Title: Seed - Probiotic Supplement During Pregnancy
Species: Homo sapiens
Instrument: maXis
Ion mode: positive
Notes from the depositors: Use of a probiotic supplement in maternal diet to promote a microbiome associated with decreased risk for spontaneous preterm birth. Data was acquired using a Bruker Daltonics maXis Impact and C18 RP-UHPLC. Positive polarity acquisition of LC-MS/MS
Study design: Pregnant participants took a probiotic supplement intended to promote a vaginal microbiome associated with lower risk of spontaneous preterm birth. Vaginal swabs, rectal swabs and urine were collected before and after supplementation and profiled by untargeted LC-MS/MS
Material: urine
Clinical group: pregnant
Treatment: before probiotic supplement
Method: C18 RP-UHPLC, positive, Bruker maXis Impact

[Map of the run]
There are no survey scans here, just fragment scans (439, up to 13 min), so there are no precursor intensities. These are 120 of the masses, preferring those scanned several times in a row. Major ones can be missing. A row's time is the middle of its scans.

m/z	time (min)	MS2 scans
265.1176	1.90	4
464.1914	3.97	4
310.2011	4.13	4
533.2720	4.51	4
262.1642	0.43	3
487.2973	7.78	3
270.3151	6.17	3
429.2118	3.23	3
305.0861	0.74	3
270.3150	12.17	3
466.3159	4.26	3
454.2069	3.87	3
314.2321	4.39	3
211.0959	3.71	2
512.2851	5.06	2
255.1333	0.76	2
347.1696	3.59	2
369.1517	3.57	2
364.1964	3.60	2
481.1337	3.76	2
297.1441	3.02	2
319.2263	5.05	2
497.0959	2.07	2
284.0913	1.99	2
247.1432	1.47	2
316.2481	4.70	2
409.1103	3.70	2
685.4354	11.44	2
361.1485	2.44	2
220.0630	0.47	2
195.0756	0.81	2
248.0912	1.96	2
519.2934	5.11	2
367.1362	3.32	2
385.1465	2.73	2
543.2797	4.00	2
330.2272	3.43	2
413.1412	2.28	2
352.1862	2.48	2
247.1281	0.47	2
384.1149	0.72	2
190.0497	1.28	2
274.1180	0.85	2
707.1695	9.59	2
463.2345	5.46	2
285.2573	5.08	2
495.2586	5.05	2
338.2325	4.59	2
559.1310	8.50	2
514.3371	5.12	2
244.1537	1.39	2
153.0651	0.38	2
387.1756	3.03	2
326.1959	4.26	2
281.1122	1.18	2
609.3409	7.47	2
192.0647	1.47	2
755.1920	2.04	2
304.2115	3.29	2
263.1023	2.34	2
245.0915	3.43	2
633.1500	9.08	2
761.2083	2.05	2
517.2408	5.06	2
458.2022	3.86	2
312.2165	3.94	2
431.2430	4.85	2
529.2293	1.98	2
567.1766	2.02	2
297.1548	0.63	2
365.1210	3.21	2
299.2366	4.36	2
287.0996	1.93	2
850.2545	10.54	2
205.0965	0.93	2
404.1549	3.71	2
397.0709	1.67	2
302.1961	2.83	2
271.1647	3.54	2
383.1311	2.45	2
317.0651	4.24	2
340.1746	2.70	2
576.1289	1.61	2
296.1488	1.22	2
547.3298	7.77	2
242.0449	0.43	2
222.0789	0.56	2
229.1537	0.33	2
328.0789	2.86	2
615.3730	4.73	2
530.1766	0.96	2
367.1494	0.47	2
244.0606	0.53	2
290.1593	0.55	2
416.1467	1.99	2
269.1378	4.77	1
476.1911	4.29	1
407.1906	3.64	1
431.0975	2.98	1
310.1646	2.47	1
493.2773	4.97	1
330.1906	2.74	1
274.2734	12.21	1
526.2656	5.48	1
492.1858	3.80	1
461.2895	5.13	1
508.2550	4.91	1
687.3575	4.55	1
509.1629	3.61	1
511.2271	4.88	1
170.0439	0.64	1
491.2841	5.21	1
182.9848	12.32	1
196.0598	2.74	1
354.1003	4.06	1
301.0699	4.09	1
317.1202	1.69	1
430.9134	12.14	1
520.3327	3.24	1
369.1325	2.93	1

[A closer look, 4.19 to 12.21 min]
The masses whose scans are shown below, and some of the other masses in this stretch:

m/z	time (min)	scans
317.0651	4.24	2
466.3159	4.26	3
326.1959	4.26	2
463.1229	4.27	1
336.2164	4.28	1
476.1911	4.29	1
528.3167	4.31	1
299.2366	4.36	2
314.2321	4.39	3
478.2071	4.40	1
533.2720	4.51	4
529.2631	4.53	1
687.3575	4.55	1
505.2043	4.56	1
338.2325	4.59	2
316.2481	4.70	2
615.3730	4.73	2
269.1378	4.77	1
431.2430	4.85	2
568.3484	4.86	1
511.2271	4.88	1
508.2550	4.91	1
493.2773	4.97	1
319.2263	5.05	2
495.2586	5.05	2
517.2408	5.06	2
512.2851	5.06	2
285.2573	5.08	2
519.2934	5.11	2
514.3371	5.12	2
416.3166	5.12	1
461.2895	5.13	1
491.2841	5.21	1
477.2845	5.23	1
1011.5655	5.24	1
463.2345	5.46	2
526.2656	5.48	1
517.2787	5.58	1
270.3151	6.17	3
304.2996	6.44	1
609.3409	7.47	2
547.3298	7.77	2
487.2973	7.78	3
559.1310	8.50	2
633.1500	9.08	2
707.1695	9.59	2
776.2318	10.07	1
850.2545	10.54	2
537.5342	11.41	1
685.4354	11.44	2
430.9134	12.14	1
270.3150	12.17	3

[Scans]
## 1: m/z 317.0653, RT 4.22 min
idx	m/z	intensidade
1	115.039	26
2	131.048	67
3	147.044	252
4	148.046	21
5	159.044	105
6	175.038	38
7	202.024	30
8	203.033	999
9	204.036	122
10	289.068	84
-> Composition C16H13O7+; not identified further. Confidence 0.95.
Fragment ions: 131.048 = C9H7O+; 147.044 = C9H7O2+; 159.044 = C10H7O2+; 203.033 = C11H7O4+; 289.068 = C15H13O6+

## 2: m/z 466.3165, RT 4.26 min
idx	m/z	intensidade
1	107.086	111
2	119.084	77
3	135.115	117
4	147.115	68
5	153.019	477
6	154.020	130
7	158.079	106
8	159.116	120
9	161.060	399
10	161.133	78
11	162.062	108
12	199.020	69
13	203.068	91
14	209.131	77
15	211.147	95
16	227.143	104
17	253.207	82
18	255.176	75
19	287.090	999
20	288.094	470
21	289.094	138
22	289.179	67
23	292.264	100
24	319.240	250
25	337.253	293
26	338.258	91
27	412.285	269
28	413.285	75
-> Tentative composition C26H44NO6+. Some main peaks are unassigned, so the spectrum may be mixed.

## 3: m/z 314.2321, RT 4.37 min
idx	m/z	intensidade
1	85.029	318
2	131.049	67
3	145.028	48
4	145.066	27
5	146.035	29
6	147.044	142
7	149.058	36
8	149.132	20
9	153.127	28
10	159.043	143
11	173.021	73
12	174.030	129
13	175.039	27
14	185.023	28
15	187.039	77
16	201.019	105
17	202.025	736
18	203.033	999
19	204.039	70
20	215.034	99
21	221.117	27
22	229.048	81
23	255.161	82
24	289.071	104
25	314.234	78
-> Composition C17H32NO4+; not identified further. This scan alone may not settle the call. Some main peaks are unassigned, so the spectrum may be mixed.

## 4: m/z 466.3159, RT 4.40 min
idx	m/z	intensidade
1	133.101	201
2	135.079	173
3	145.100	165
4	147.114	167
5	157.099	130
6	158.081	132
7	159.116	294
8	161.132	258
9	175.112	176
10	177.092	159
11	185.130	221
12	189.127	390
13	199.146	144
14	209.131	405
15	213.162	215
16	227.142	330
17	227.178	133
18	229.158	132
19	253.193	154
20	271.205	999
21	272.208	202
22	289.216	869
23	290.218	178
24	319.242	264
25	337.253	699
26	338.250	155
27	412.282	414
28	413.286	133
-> [M+H]+ of C26H43NO6; probably glycocholic acid, CC(CCC(=O)NCC(=O)O)C1CCC2C3C(O)CC4CC(O)CCC4(C)C3CC(O)C12C or a near isomer. Confidence 0.84.
Fragment ions: 133.101 = C10H13+; 135.079 = C9H11O+; 145.100 = C11H13+; 158.081 = C7H12NO3+; 159.116 = C12H15+; 161.132 = C12H17+; 175.112 = C12H15O+; 189.127 = C13H17O+; 209.131 = C16H17+; 227.142 = C16H19O+; 227.178 = C17H23+; 229.158 = C16H21O+; 253.193 = C19H25+; 271.205 = C19H27O+; 289.216 = C19H29O2+; 319.242 = C24H31+; 337.253 = C24H33O+; 412.282 = C26H38NO3+

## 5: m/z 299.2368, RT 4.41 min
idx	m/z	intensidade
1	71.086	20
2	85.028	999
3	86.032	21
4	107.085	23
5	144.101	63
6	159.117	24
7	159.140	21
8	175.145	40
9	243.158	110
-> Composition C21H31O+; not identified further. This scan alone may not settle the call. Some main peaks are unassigned, so the spectrum may be mixed.

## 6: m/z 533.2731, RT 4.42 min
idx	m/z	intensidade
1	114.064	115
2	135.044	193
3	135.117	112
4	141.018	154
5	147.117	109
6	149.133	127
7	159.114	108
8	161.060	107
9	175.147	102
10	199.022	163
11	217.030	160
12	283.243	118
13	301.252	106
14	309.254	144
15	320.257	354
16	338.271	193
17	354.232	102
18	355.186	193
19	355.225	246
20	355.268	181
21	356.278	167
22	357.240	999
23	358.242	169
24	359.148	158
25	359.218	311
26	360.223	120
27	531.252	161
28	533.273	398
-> Likely formula C27H42O9 ([M+Na]+, ion C27H42NaO9+). This scan alone may not settle the call. Confidence 0.80.
Fragment ions: 135.044 = C8H7O2+; 135.117 = C10H15+; 141.018 = C6H5O4+; 147.117 = C11H15+; 161.060 = C10H9O2+; 175.147 = C13H19+; 199.022 = C8H7O6+; 217.030 = C6H10NaO7+; 301.252 = C21H33O+; 355.186 = C20H28NaO4+; 355.225 = C23H31O3+; 359.218 = C20H32NaO4+; 533.273 = C27H42NaO9+ (precursor)
Candidates for C27H42O9 [M+Na]+, with the chance of each: 0.06 17alpha-hydroxypregnanolone glucuronide, CC(=O)C1(O)CCC2C3CCC4CC(OC5OC(C(=O)O)C(O)C(O)C5O)CCC4(C)C3CCC21C; 0.04 CC12CCC(O)CC1CCC1C2CCC2(C)C(C(=O)COC3OC(C(=O)O)C(O)C(O)C3O)CCC12; 0.90 something else

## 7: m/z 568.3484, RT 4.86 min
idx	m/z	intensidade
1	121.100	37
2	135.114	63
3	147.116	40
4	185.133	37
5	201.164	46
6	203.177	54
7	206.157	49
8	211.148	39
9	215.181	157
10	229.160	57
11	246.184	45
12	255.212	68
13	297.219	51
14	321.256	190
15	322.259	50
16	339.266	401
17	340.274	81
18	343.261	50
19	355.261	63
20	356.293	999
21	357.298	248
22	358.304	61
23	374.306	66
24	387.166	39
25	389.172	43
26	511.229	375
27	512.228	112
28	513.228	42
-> Likely formula C30H49NO9 ([M+H]+, ion C30H50NO9+). Confidence 0.91.
Fragment ions: 147.116 = C11H15+; 246.184 = C16H24NO+; 297.219 = C21H29O+; 339.266 = C24H35O+; 343.261 = C23H35O2+; 355.261 = C24H35O2+; 356.293 = C24H38NO+; 374.306 = C24H40NO2+
Candidates for C30H49NO9 [M+H]+, with the chance of each: 0.18 CC(CCC(N)=O)C1CCC2C3CCC4CC(OC5OC(C(=O)O)C(O)C(O)C5O)CCC4(C)C3CC(O)C12C (in silico); 0.82 something else

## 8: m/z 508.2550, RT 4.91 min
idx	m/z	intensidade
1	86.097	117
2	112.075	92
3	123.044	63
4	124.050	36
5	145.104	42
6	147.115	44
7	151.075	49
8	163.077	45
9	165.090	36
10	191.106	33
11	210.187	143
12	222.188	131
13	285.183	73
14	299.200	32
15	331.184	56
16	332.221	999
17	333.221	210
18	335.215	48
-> Likely formula C26H37NO9 ([M+H]+, ion C26H38NO9+). Confidence 0.91.
Fragment ions: 86.097 = C5H12N+; 112.075 = C6H10NO+; 123.044 = C7H7O2+; 147.115 = C11H15+; 151.075 = C9H11O2+; 285.183 = C19H25O2+; 332.221 = C20H30NO3+

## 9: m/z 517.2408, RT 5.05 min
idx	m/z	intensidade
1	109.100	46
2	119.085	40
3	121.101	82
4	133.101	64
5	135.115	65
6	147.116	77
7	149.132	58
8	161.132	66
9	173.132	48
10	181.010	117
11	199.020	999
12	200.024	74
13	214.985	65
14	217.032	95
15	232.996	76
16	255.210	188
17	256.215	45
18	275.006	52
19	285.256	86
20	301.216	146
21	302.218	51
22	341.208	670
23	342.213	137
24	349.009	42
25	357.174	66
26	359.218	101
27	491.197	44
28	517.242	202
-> Likely formula C26H38O9 ([M+Na]+, ion C26H38NaO9+). This scan alone may not settle the call. Confidence 0.87.
Fragment ions: 109.100 = C8H13+; 119.085 = C9H11+; 121.101 = C9H13+; 133.101 = C10H13+; 135.115 = C10H15+; 147.116 = C11H15+; 149.132 = C11H17+; 161.132 = C12H17+; 173.132 = C13H17+; 181.010 = C6H6NaO5+; 199.020 = C6H8NaO6+; 217.032 = C6H10NaO7+; 255.210 = C19H27+; 285.256 = C21H33+; 301.216 = C20H29O2+; 341.208 = C20H30NaO3+; 359.218 = C20H32NaO4+; 517.242 = C26H38NaO9+ (precursor)

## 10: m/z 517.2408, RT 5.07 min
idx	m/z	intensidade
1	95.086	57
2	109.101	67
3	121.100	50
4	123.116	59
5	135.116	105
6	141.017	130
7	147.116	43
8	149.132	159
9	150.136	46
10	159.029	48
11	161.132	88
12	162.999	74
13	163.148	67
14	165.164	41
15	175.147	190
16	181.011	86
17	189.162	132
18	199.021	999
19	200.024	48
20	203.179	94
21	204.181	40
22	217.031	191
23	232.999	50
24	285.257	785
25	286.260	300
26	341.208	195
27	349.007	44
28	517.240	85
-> Likely formula C26H38O9 ([M+Na]+, ion C26H38NaO9+). This scan alone may not settle the call. Confidence 0.89.
Fragment ions: 95.086 = C7H11+; 109.101 = C8H13+; 123.116 = C9H15+; 135.116 = C10H15+; 141.017 = C6H5O4+; 147.116 = C11H15+; 149.132 = C11H17+; 161.132 = C12H17+; 162.999 = C6H4NaO4+; 163.148 = C12H19+; 165.164 = C12H21+; 175.147 = C13H19+; 189.162 = C14H21+; 199.021 = C6H8NaO6+; 203.179 = C15H23+; 217.031 = C6H10NaO7+; 285.257 = C21H33+; 341.208 = C20H30NaO3+; 517.240 = C26H38NaO9+ (precursor)

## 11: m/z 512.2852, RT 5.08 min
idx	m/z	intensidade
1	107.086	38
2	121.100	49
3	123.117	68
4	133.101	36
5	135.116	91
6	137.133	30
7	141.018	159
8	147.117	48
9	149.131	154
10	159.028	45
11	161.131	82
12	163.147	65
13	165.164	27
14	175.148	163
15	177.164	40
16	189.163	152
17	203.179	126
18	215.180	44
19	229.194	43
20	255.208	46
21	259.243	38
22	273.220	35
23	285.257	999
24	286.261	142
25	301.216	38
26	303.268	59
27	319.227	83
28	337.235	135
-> Comes out with scan 9, and the two masses fit one molecule, C26H38O9, as [M+Na]+ there and [M+NH4]+ here. The ion is then C26H42NO9+.
Fragment ions: 121.100 = C9H13+; 123.117 = C9H15+; 135.116 = C10H15+; 141.018 = C6H5O4+; 147.117 = C11H15+; 149.131 = C11H17+; 159.028 = C6H7O5+; 161.131 = C12H17+; 163.147 = C12H19+; 175.148 = C13H19+; 177.164 = C13H21+; 189.163 = C14H21+; 203.179 = C15H23+; 229.194 = C17H25+; 285.257 = C21H33+; 303.268 = C21H35O+; 319.227 = C20H31O3+; 337.235 = C20H33O4+

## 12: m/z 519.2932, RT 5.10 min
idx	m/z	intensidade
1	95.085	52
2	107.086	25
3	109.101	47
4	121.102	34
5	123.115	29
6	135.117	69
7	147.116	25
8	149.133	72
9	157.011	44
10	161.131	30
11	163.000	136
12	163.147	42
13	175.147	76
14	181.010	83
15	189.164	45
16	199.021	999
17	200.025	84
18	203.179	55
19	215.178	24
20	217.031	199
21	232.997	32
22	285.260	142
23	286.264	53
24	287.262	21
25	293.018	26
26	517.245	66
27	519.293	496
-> [M+Na]+ of C27H44O8; probably Pregnanediol glucuronide, CC(O)C1CCC2C3CCC4CC(OC5OC(C(=O)O)C(O)C(O)C5O)CCC4(C)C3CCC12C or a near isomer. Confidence 0.71.
Fragment ions: 95.085 = C7H11+; 109.101 = C8H13+; 135.117 = C10H15+; 149.133 = C11H17+; 157.011 = C4H6NaO5+; 163.000 = C6H4NaO4+; 163.147 = C12H19+; 175.147 = C13H19+; 181.010 = C6H6NaO5+; 189.164 = C14H21+; 199.021 = C6H8NaO6+; 203.179 = C15H23+; 217.031 = C6H10NaO7+; 519.293 = C27H44NaO8+ (precursor)

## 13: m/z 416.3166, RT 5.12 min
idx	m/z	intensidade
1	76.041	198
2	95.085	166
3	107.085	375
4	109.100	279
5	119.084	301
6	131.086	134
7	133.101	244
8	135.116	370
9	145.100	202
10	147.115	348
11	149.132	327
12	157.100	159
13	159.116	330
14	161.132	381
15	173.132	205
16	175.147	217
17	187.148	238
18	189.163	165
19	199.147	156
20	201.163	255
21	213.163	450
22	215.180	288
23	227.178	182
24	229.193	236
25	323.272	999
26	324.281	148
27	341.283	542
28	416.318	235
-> Composition C26H42NO3+; not identified further. Confidence 1.00.
Fragment ions: 95.085 = C7H11+; 107.085 = C8H11+; 109.100 = C8H13+; 119.084 = C9H11+; 131.086 = C10H11+; 133.101 = C10H13+; 135.116 = C10H15+; 145.100 = C11H13+; 149.132 = C11H17+; 157.100 = C12H13+; 159.116 = C12H15+; 161.132 = C12H17+; 173.132 = C13H17+; 175.147 = C13H19+; 187.148 = C14H19+; 189.163 = C14H21+; 199.147 = C15H19+; 201.163 = C15H21+; 213.163 = C16H21+; 227.178 = C17H23+; 229.193 = C17H25+; 323.272 = C24H35+; 324.281 = C24H36+•; 341.283 = C24H37O+; 416.318 = C26H42NO3+ (precursor)

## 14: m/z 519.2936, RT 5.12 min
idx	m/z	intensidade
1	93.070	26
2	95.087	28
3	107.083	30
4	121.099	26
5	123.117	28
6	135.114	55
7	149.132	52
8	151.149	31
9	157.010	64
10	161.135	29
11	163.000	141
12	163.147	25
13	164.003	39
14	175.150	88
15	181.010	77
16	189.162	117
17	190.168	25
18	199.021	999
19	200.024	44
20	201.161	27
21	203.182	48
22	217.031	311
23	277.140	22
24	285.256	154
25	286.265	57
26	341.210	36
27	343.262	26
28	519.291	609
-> [M+Na]+ of C27H44O8; probably Pregnanediol glucuronide, CC(O)C1CCC2C3CCC4CC(OC5OC(C(=O)O)C(O)C(O)C5O)CCC4(C)C3CCC12C or a near isomer. Confidence 0.71.
Fragment ions: 149.132 = C11H17+; 157.010 = C4H6NaO5+; 163.000 = C6H4NaO4+; 181.010 = C6H6NaO5+; 189.162 = C14H21+; 199.021 = C6H8NaO6+; 217.031 = C6H10NaO7+; 285.256 = C21H33+; 519.291 = C27H44NaO8+ (precursor)

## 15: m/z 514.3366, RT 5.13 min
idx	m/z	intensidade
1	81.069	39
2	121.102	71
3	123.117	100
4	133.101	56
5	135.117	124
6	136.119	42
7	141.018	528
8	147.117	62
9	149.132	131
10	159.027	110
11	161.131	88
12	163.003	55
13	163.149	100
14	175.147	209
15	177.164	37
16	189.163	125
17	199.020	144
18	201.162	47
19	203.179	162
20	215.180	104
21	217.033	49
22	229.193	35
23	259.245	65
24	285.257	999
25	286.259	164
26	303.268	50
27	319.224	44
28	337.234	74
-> Comes out with scan 12, and the two masses fit one molecule, C27H44O8, as [M+Na]+ there and [M+NH4]+ here. Tentatively Pregnanediol glucuronide, CC(O)C1CCC2C3CCC4CC(OC5OC(C(=O)O)C(O)C(O)C5O)CCC4(C)C3CCC12C or a related isomer (C27H44O8, [M+NH4]+). Confidence 0.55.
Fragment ions: 123.117 = C9H15+; 133.101 = C10H13+; 135.117 = C10H15+; 141.018 = C6H5O4+; 147.117 = C11H15+; 149.132 = C11H17+; 159.027 = C6H7O5+; 161.131 = C12H17+; 175.147 = C13H19+; 189.163 = C14H21+; 203.179 = C15H23+; 217.033 = C8H9O7+; 285.257 = C21H33+; 303.268 = C21H35O+; 319.224 = C20H31O3+

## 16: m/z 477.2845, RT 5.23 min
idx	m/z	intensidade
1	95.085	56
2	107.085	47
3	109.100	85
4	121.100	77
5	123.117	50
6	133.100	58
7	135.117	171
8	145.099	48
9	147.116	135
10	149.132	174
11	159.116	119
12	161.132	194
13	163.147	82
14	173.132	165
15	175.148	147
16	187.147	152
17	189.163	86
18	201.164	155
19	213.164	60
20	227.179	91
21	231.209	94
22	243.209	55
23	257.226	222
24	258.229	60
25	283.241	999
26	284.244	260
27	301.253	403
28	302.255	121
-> Tentative composition C27H41O7+. Confidence 0.72.
Fragment ions: 95.085 = C7H11+; 107.085 = C8H11+; 109.100 = C8H13+; 121.100 = C9H13+; 123.117 = C9H15+; 133.100 = C10H13+; 135.117 = C10H15+; 147.116 = C11H15+; 149.132 = C11H17+; 159.116 = C12H15+; 161.132 = C12H17+; 163.147 = C12H19+; 173.132 = C13H17+; 175.148 = C13H19+; 187.147 = C14H19+; 189.163 = C14H21+; 213.164 = C16H21+; 227.179 = C17H23+; 231.209 = C17H27+; 243.209 = C18H27+; 257.226 = C19H29+; 283.241 = C21H31+; 301.253 = C21H33O+

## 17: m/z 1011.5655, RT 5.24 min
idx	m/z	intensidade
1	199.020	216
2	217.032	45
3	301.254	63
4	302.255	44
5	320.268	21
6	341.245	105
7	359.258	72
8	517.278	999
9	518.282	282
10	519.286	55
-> Tentative composition C54H84NaO16+. This ion alone may not settle the call. Confidence 0.67.
Fragment ions: 199.020 = C6H8NaO6+; 217.032 = C6H10NaO7+; 359.258 = C23H35O3+

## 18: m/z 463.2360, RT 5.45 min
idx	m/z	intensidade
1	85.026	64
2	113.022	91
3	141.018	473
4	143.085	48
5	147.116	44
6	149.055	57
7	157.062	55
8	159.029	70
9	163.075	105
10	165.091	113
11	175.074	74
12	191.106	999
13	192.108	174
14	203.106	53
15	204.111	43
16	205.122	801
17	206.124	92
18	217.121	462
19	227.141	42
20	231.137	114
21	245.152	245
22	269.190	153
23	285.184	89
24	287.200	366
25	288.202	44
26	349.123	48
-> Small ions: 165.091 C10H13O2+, 113.022 C5H5O3+.

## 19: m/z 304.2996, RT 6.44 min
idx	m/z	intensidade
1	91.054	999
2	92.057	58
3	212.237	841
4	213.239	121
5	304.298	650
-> Composition C21H38N+; not identified further. Confidence 1.00.
Fragment ions: 91.054 = C7H7+; 212.237 = C14H30N+; 304.298 = C21H38N+ (precursor)

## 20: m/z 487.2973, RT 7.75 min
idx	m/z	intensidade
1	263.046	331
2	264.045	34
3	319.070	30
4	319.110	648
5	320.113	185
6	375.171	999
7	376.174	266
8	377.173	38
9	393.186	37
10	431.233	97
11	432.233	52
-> [M+H]+ of C29H43O4P; best candidate, uncertain: CC(C)(C)c1cc2c(c(C(C)(C)C)c1)OP(=O)(O)Oc1c(cc(C(C)(C)C)cc1C(C)(C)C)C2. This scan alone may not settle the call. Confidence 0.53.
Fragment ions: 263.046 = C13H12O4P+; 375.171 = C21H28O4P+; 431.233 = C25H36O4P+
Candidates for C29H43O4P [M+H]+, with the chance of each: 0.53 CC(C)(C)c1cc2c(c(C(C)(C)C)c1)OP(=O)(O)Oc1c(cc(C(C)(C)C)cc1C(C)(C)C)C2; 0.47 something else

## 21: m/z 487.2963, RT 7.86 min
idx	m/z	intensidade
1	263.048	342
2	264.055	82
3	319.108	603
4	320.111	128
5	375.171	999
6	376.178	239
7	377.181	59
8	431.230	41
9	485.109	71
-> [M+H]+ of C29H43O4P; best candidate, uncertain: CC(C)(C)c1cc2c(c(C(C)(C)C)c1)OP(=O)(O)Oc1c(cc(C(C)(C)C)cc1C(C)(C)C)C2. Confidence 0.58.
Fragment ions: 319.108 = C17H20O4P+; 375.171 = C21H28O4P+; 376.178 = C21H29O4P+•
Candidates for C29H43O4P [M+H]+, with the chance of each: 0.58 CC(C)(C)c1cc2c(c(C(C)(C)C)c1)OP(=O)(O)Oc1c(cc(C(C)(C)C)cc1C(C)(C)C)C2; 0.42 something else

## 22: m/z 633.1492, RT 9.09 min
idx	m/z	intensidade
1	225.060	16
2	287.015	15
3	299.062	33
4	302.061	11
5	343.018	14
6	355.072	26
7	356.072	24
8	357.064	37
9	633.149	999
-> Likely siloxane background ion. Confidence 0.95.

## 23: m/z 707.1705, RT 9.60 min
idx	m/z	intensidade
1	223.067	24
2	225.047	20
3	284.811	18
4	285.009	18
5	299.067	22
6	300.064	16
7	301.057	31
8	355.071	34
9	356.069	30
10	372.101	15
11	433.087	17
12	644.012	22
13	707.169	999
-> Likely siloxane background ion. This scan alone may not settle the call. Confidence 0.93.

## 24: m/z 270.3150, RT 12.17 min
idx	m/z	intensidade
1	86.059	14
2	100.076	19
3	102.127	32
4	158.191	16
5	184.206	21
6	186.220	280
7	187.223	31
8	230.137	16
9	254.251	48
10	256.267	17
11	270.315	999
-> Composition C18H40N+; not identified further. Confidence 0.97. Class: Organonitrogen compounds. This scan alone may not settle the call.
Fragment ions: 102.127 = C6H16N+; 184.206 = C12H26N+; 186.220 = C12H28N+; 270.315 = C18H40N+ (precursor)

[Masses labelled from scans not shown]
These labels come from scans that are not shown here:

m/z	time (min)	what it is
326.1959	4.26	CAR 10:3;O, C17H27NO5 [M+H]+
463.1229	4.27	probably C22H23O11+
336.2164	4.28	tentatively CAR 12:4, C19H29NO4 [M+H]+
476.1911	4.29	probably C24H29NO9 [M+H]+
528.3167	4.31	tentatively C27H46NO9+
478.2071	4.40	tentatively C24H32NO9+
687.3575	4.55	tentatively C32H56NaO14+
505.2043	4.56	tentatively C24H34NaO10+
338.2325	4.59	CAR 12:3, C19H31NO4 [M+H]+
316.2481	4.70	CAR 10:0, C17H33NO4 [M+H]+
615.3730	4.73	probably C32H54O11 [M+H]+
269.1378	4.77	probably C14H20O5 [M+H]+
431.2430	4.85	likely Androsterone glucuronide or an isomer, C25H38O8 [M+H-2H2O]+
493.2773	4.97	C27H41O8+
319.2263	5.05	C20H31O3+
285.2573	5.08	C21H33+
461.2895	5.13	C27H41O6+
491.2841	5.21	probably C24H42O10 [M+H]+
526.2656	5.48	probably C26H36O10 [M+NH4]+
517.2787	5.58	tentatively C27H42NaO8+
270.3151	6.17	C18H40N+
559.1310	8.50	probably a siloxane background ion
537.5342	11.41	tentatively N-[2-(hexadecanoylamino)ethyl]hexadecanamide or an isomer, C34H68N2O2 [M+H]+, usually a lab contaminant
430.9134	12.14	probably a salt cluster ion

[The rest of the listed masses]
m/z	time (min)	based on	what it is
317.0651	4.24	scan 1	C16H13O7+
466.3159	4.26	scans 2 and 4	likely glycocholic acid or an isomer, C26H43NO6 [M+H]+
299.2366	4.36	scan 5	probably C21H31O+ (the spectrum may be mixed)
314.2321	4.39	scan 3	probably C17H32NO4+ (the spectrum may be mixed)
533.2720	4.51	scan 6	probably C27H42O9 [M+Na]+
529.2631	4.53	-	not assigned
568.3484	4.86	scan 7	probably C30H49NO9 [M+H]+
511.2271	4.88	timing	probably [M+2Na-H]+ of the molecule that gives 431.2430 (likely Androsterone glucuronide or an isomer)
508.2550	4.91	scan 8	probably C26H37NO9 [M+H]+
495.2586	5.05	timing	probably [M+H]+ of the molecule that gives 512.2851 (C26H38O9)
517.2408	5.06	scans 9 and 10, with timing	probably [M+Na]+ of the molecule that gives 512.2851 (C26H38O9)
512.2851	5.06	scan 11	probably C26H38O9 [M+NH4]+
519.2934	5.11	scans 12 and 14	likely Pregnanediol glucuronide or an isomer, C27H44O8 [M+Na]+
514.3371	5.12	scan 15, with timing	probably [M+NH4]+ of the molecule that gives 519.2934 (likely Pregnanediol glucuronide or an isomer)
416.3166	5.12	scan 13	C26H42NO3+
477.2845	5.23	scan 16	tentatively C27H41O7+
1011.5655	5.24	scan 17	tentatively C54H84NaO16+
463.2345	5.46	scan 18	not assigned
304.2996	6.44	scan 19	C21H38N+
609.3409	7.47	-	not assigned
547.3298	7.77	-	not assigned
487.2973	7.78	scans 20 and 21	tentatively CC(C)(C)c1cc2c(c(C(C)(C)C)c1)OP(=O)(O)Oc1c(cc(C(C)(C)C)cc1C(C)(C)C)C2, C29H43O4P [M+H]+, usually a lab contaminant
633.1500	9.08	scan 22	probably a siloxane background ion
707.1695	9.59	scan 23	probably a siloxane background ion
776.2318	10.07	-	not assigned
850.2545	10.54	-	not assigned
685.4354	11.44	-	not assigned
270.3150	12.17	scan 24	probably C18H40N+

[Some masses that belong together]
- At 4.85 min, 2 masses probably come from one molecule, likely Androsterone glucuronide or an isomer (C25H38O8): 431.2430 [M+H-2H2O]+ and 511.2271 [M+2Na-H]+.
- At 5.06 min, 3 masses probably come from one molecule, C26H38O9: 512.2851 [M+NH4]+, 495.2586 [M+H]+ and 517.2408 [M+Na]+.
- At 5.11 min, 2 masses probably come from one molecule, likely Pregnanediol glucuronide or an isomer (C27H44O8): 519.2934 [M+Na]+ and 514.3371 [M+NH4]+.